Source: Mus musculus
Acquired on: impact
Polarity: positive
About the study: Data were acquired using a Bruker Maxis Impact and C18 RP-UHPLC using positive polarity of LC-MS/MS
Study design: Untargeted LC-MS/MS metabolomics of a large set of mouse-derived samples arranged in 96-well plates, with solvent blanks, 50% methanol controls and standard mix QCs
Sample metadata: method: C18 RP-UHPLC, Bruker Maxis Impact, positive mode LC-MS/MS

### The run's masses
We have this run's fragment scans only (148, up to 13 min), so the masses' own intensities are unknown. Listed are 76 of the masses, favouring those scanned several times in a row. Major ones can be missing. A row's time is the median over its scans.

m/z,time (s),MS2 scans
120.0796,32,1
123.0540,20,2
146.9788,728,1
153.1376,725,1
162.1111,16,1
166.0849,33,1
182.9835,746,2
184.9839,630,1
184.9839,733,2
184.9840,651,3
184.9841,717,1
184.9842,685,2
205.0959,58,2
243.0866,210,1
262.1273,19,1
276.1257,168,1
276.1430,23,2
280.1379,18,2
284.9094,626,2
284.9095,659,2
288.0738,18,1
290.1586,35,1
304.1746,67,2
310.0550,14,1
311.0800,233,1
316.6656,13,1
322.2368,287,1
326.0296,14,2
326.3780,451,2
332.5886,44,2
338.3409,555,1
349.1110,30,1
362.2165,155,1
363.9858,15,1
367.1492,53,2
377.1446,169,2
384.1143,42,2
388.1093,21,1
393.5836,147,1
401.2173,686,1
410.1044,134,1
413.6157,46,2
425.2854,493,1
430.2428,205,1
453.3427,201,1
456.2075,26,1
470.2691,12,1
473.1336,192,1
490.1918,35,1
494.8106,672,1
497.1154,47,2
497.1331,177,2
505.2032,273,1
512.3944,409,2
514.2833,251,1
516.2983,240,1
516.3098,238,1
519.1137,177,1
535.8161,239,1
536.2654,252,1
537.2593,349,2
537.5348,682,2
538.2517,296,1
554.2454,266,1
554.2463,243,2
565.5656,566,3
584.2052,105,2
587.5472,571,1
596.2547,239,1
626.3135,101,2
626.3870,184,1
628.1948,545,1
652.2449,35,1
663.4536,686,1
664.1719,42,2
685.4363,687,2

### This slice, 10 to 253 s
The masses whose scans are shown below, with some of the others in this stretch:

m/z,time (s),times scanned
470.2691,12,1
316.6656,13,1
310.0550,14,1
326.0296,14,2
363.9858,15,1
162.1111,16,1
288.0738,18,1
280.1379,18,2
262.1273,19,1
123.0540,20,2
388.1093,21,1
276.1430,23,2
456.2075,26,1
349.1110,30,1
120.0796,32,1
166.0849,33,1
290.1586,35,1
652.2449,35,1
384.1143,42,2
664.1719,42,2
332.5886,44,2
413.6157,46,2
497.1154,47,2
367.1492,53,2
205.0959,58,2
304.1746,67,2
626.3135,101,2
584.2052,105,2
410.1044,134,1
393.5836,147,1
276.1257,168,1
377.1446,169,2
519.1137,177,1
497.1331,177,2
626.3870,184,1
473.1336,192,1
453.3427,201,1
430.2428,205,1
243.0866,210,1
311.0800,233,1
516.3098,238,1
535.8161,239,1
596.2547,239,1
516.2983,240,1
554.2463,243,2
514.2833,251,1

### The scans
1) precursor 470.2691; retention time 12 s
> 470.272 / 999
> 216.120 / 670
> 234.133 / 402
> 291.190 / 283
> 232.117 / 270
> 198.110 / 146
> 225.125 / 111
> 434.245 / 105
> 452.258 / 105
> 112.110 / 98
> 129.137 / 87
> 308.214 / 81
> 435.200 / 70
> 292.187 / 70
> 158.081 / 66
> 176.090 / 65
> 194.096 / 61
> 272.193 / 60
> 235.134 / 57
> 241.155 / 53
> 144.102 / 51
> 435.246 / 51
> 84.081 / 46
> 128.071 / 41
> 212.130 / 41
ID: Neutral losses: 2 H2O to 434.245, C6H10O5 to 308.214. Fragments with one fitting formula: 158.081 C7H12NO3+, 129.137 C7H17N2+, 84.081 C5H10N+.

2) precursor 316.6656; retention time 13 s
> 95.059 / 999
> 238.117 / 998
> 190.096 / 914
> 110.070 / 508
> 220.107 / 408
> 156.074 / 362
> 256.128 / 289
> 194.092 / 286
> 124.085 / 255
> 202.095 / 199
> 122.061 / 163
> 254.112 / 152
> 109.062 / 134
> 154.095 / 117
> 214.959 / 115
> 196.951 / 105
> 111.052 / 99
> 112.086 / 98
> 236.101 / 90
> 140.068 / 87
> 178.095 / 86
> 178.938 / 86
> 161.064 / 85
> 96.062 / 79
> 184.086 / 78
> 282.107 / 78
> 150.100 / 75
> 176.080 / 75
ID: Fragments with one fitting formula: 110.070 C5H8N3+, 95.059 C5H7N2+.

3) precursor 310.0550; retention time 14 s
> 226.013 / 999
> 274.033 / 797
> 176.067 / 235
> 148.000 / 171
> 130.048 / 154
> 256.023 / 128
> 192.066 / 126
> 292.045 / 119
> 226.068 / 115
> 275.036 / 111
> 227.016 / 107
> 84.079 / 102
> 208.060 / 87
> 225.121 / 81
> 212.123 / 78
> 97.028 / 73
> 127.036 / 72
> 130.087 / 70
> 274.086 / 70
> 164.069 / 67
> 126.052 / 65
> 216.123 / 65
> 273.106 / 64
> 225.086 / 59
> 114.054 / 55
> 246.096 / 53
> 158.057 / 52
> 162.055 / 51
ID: Ion C8H17NNaO8S+, likely [M+Na]+ of C8H17NO8S; structure open.
Structure candidates for C8H17NO8S [M+Na]+, most likely first: O=C(CNCCS(=O)(=O)O)C(O)C(O)C(O)CO: 11%; O=CC(NCCS(=O)(=O)O)C(O)C(O)C(O)CO (in silico): 11%; O=S(=O)(O)CCNC1C(O)OC(CO)C(O)C1O (in silico): 4%; none of these: 74%
Peak assignments: m/z 97.028 C5H5O2+; m/z 114.054 C5H8NO2+; m/z 126.052 C4H9NNaO2+; m/z 127.036 C4H8NaO3+; m/z 130.048 C5H8NO3+; m/z 192.066 C7H14NO3S+; m/z 292.045 C8H15NNaO7S+

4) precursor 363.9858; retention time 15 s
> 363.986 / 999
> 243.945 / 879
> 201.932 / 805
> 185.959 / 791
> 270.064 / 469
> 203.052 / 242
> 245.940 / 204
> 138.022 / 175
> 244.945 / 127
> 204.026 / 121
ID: Reads as inorganic or metal-containing ion.

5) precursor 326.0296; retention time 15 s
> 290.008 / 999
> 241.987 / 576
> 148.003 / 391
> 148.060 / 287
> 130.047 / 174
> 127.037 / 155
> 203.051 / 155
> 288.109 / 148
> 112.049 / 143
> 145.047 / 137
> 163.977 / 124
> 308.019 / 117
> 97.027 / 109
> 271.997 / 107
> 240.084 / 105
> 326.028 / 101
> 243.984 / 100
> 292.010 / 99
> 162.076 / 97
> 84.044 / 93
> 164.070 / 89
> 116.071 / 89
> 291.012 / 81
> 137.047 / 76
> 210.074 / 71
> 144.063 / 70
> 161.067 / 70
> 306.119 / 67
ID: Appears at about the same time as scan 3, and together they fit one molecule, C8H17NO8S, as [M+Na]+ there and [M+K]+ here. The ion is then C8H17KNO8S+.
Peak assignments: m/z 84.044 C4H6NO+; m/z 97.027 C5H5O2+; m/z 127.037 C6H7O3+; m/z 144.063 C6H10NO3+; m/z 148.060 C5H10NO4+; m/z 163.977 C2H7KNO3S+; m/z 241.987 C7H9KNO4S+; m/z 243.984 C6H7KNO7+; m/z 271.997 C8H11KNO5S+; m/z 290.008 C8H13KNO6S+; m/z 308.019 C8H15KNO7S+; m/z 326.028 precursor

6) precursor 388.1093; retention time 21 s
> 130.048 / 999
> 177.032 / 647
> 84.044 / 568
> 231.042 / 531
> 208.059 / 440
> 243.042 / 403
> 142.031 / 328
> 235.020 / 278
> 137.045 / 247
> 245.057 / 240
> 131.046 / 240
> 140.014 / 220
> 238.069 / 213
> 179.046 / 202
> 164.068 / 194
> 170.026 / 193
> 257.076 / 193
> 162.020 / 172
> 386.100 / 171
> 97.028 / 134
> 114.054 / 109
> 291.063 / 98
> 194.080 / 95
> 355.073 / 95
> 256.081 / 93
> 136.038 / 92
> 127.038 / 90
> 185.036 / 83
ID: Fragments with one fitting formula: 130.048 C5H8NO3+, 114.054 C5H8NO2+, 84.044 C4H6NO+.

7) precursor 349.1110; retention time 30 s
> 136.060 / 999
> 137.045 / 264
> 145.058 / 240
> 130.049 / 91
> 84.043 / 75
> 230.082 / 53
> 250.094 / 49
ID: Fragments with one fitting formula: 130.049 C5H8NO3+, 84.043 C4H6NO+.

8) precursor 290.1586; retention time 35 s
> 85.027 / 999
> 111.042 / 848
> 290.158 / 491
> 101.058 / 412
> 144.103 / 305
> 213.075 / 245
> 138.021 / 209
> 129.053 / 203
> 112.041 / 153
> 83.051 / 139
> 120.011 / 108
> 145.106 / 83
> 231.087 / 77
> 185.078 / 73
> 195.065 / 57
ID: The ion is C13H24NO6+. A better scan would help confirm this.
Peak assignments: m/z 85.027 C4H5O2+; m/z 101.058 C5H9O2+; m/z 129.053 C6H9O3+; m/z 213.075 C10H13O5+; m/z 290.158 precursor

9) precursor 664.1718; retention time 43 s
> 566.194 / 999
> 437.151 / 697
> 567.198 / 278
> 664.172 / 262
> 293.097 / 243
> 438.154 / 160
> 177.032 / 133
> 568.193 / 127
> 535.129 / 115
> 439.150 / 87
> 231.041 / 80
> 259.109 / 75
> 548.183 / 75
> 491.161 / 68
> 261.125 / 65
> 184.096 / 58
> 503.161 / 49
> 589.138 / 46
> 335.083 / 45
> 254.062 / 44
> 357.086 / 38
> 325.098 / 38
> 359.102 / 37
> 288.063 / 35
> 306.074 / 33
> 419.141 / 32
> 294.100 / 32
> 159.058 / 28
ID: Ranked ion formulas (unconfirmed): C37H31NO9P+, score 0.10.

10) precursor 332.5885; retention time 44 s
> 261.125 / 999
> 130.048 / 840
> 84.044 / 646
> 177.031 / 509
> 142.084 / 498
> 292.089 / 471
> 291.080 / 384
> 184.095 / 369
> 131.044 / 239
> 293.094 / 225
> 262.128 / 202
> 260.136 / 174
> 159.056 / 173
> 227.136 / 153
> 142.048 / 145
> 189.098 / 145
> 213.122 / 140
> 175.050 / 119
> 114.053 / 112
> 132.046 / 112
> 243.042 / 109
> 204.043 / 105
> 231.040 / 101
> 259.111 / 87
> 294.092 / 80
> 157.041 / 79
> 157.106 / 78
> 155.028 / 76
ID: Fragments with one fitting formula: 130.048 C5H8NO3+, 84.044 C4H6NO+.

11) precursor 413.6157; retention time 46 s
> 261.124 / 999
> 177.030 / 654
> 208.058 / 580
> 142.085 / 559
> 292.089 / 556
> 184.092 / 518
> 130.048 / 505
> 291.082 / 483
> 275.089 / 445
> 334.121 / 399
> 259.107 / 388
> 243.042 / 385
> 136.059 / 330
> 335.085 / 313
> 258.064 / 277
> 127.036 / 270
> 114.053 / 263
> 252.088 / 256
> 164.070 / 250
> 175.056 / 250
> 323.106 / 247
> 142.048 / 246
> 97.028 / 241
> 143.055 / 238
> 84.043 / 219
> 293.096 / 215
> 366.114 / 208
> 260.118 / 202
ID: Fragments with one fitting formula: 142.085 C7H12NO2+, 142.048 C6H8NO3+, 130.048 C5H8NO3+, 84.043 C4H6NO+.

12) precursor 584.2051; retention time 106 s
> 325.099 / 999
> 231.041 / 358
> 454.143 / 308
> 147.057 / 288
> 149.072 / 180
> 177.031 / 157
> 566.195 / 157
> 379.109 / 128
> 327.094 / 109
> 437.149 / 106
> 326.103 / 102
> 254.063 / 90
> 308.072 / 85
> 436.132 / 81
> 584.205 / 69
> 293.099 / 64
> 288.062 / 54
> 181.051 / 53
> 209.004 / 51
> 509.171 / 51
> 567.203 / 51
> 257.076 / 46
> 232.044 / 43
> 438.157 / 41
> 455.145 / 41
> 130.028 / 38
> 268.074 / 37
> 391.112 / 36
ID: Best ion formula, uncertain: C21H38N5O10S2+.
Peak assignments: m/z 147.057 C5H11N2OS+; m/z 181.051 C6H13O4S+; m/z 254.063 C11H12NO6+; m/z 509.171 C19H33N4O8S2+; m/z 584.205 precursor

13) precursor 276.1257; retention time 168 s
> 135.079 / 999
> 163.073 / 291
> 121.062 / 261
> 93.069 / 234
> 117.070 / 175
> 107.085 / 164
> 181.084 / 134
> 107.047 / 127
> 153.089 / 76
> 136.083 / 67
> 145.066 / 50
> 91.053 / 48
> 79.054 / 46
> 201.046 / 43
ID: Best ion formula, uncertain: C12H22NO4S+.
Peak assignments: m/z 79.054 C6H7+; m/z 91.053 C7H7+; m/z 93.069 C7H9+; m/z 107.085 C8H11+; m/z 117.070 C9H9+; m/z 135.079 C9H11O+; m/z 153.089 C9H13O2+; m/z 163.073 C10H11O2+; m/z 181.084 C10H13O3+

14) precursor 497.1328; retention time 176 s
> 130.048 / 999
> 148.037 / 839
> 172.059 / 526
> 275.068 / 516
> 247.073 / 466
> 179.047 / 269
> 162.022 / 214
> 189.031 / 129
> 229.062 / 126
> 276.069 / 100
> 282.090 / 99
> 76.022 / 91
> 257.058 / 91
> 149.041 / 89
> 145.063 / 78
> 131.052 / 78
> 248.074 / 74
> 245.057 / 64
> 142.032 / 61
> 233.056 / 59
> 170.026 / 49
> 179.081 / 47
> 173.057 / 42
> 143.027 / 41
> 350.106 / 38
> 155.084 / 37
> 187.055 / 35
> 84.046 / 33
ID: Ion C20H25N4O9S+, likely [M+H]+ of C20H24N4O9S; structure open.
Structure candidates for C20H24N4O9S [M+H]+, most likely first: CC(=O)NC(CCC(=O)NC(CSC(=O)c1ccccc1NC=O)C(=O)NCC(=O)O)C(=O)O (in silico): 10%; none of these: 90%
Peak assignments: m/z 76.022 C2H6NS+; m/z 130.048 C5H8NO3+; m/z 142.032 C6H8NOS+; m/z 143.027 C5H7N2OS+; m/z 145.063 C10H9O+; m/z 148.037 C8H6NO2+; m/z 162.022 C8H6N2S+•; m/z 170.026 C7H8NO2S+; m/z 172.059 C7H10NO4+; m/z 233.056 C8H13N2O4S+

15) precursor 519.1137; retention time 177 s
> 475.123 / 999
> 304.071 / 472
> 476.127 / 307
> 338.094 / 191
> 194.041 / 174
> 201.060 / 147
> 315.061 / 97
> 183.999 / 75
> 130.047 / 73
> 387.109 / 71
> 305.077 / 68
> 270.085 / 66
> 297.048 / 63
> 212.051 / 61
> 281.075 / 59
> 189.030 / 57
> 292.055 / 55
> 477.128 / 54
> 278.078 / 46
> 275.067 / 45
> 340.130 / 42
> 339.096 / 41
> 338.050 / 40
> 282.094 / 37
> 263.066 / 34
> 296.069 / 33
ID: Elutes with scan 14, and together they fit one molecule, C20H24N4O9S, as [M+H]+ there and [M+Na]+ here. So this ion is probably C20H24N4NaO9S+.
Peak assignments: m/z 130.047 C3H9NNaO3+; m/z 194.041 C7H9NNaO4+; m/z 475.123 C19H24N4NaO7S+

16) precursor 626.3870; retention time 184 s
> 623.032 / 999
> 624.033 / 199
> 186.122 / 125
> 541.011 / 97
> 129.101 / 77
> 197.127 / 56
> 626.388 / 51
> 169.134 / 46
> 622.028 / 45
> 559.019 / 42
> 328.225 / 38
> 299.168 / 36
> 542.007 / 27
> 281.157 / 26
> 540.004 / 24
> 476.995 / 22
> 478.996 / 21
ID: Ion C29H52N7O8+, likely [M+H]+ of C29H51N7O8; structure open. Some main peaks are unassigned, so the spectrum may be mixed.

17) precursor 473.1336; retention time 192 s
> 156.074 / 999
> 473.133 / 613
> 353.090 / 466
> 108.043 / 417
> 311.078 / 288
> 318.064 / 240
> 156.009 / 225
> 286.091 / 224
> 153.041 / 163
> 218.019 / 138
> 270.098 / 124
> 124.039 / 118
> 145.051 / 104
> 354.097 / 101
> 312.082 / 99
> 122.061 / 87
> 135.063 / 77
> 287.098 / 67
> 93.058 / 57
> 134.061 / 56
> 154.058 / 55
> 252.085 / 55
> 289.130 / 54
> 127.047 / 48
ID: Neutral losses: C6H10O5 to 311.078. Fragments with one fitting formula: 124.039 C6H6NO2+.

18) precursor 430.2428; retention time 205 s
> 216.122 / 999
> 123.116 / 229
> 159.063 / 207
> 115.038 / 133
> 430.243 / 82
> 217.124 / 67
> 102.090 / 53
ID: Likely COC(=O)CCC(=O)OCCN1C(C)(C)CC(OC(=O)CCC(=O)OC)CC1(C)C (C21H35NO8, [M+H]+).
Structure candidates for C21H35NO8 [M+H]+, most likely first: COC(=O)CCC(=O)OCCN1C(C)(C)CC(OC(=O)CCC(=O)OC)CC1(C)C: 78%; none of these: 22%
Peak assignments: m/z 102.090 C5H12NO+; m/z 115.038 C5H7O3+ from *C(=O)CCC(=O)OC; m/z 123.116 C9H15+; m/z 159.063 C7H11O4+ from *CCOC(=O)CCC(=O)OC; m/z 216.122 C10H18NO4+; m/z 430.243 precursor

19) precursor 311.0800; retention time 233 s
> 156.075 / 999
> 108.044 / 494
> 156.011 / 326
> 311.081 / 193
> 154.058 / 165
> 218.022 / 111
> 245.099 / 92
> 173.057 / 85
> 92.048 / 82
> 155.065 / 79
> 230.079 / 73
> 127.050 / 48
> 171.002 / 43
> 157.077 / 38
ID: Likely Sulfadimethoxine, COc1cc(NS(=O)(=O)c2ccc(N)cc2)nc(OC)n1 (C12H14N4O4S, [M+H]+).
Structure candidates for C12H14N4O4S [M+H]+, most likely first: Sulfadimethoxine, COc1cc(NS(=O)(=O)c2ccc(N)cc2)nc(OC)n1: 78%; sulphamoprine, COc1cc(OC)nc(NS(=O)(=O)c2ccc(N)cc2)n1: 9%; Sulfadoxine, COc1ncnc(NS(=O)(=O)c2ccc(N)cc2)c1OC: 5%; none of these: 8%
Peak assignments: m/z 92.048 C6H6N+ from *c1ccc(N)cc1; m/z 108.044 C6H6NO+; m/z 156.011 C6H6NO2S+ from *S(=O)(=O)c1ccc(N)cc1; m/z 156.075 C6H10N3O2+ from *Nc1cc(OC)nc(OC)n1; m/z 218.022 C6H8N3O4S+ from *S(=O)(=O)Nc1cc(OC)nc(OC)n1; m/z 311.081 precursor

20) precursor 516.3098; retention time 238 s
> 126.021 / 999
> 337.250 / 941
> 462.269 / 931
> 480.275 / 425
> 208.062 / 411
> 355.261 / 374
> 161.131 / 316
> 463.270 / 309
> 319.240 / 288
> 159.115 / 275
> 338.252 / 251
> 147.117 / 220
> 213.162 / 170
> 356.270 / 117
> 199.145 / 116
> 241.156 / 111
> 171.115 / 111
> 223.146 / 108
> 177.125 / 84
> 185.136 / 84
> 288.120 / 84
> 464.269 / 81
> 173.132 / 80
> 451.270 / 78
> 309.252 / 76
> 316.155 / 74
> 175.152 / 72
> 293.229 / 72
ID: Fragments with one fitting formula: 171.115 C13H15+, 161.131 C12H17+, 159.115 C12H15+.

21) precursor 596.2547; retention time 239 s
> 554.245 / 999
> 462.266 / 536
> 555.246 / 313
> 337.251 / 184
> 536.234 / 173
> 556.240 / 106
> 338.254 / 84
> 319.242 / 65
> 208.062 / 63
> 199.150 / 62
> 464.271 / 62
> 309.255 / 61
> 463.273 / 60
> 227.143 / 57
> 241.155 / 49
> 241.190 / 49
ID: Ion C26H46NO10S2+, likely [M+H]+ of C26H45NO10S2; structure open.

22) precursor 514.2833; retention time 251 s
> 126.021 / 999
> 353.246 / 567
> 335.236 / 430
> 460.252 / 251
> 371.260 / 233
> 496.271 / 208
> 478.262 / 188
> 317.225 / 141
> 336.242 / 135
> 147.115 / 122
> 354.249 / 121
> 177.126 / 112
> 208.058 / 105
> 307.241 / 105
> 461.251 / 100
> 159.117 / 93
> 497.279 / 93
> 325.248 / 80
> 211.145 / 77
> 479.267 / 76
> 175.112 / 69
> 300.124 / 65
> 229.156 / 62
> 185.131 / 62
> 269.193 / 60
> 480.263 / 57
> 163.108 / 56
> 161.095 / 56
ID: Tentatively 7-oxo-taurodeoxycholate, CC(CCC(=O)NCCS(=O)(=O)O)C1CCC2C3C(=O)CC4CC(O)CCC4(C)C3CC(O)C12C (C26H43NO7S, [M+H]+).
Structure candidates for C26H43NO7S [M+H]+, most likely first: 7-oxo-taurodeoxycholate, CC(CCC(=O)NCCS(=O)(=O)O)C1CCC2C3C(=O)CC4CC(O)CCC4(C)C3CC(O)C12C: 66%; none of these: 34%
Peak assignments: m/z 126.021 C2H8NO3S+; m/z 147.115 C11H15+; m/z 161.095 C11H13O+; m/z 177.126 C12H17O+; m/z 185.131 C14H17+; m/z 208.058 C10H10NO4+; m/z 211.145 C16H19+; m/z 229.156 C16H21O+; m/z 300.124 C14H22NO4S+; m/z 307.241 C23H31+; m/z 317.225 C24H29+; m/z 371.260 C21H39O3S+; m/z 461.251 C23H41O7S+; m/z 496.271 C26H42NO6S+

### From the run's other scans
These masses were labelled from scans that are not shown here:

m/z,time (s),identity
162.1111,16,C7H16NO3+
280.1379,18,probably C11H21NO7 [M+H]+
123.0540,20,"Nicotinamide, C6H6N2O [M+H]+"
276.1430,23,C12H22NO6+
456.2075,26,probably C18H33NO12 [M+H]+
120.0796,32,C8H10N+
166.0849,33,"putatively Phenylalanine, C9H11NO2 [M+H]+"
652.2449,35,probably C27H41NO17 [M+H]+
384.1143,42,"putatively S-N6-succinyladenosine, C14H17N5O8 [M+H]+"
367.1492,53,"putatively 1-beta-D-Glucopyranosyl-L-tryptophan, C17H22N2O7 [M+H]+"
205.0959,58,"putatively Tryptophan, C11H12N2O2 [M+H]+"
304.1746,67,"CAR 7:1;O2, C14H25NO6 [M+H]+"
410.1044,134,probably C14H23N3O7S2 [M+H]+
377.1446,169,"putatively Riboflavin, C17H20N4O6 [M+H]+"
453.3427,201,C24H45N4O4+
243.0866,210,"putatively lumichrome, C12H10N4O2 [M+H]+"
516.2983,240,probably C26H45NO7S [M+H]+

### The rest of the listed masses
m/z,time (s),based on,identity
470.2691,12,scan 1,unlabelled
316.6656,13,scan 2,unlabelled
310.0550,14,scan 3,probably C8H17NO8S [M+Na]+
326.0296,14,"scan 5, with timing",probably [M+K]+ of the molecule that gives 310.0550 (C8H17NO8S)
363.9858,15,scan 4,probably an inorganic or metal-containing ion
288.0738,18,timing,probably [M+H]+ of the molecule that gives 310.0550 (C8H17NO8S)
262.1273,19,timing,probably [M+H-H2O]+ of the molecule that gives 280.1379 (C11H21NO7)
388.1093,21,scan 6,unlabelled
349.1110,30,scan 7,unlabelled
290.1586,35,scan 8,probably C13H24NO6+
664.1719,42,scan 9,unlabelled
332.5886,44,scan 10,unlabelled
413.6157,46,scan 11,unlabelled
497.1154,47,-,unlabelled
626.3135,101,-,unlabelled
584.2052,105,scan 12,tentatively C21H38N5O10S2+
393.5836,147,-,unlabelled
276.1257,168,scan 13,tentatively C12H22NO4S+
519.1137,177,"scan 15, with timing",probably [M+Na]+ of the molecule that gives 497.1331 (C20H24N4O9S)
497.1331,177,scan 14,probably C20H24N4O9S [M+H]+
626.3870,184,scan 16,probably C29H51N7O8 [M+H]+ (the spectrum may be mixed)
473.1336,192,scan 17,unlabelled
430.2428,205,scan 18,"likely COC(=O)CCC(=O)OCCN1C(C)(C)CC(OC(=O)CCC(=O)OC)CC1(C)C, C21H35NO8 [M+H]+, usually a lab contaminant"
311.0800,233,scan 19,"likely Sulfadimethoxine, C12H14N4O4S [M+H]+, often an added standard"
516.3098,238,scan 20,unlabelled
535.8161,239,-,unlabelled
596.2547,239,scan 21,probably C26H45NO10S2 [M+H]+
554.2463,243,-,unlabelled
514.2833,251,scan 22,"tentatively 7-oxo-taurodeoxycholate, C26H43NO7S [M+H]+"

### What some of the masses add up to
- At 14 s, 3 masses probably come from one molecule, C8H17NO8S: 310.0550 [M+Na]+, 288.0738 [M+H]+ and 326.0296 [M+K]+.
- At 18 s, 2 masses probably come from one molecule, C11H21NO7: 280.1379 [M+H]+ and 262.1273 [M+H-H2O]+.
- At 177 s, 2 masses probably come from one molecule, C20H24N4O9S: 497.1331 [M+H]+ and 519.1137 [M+Na]+.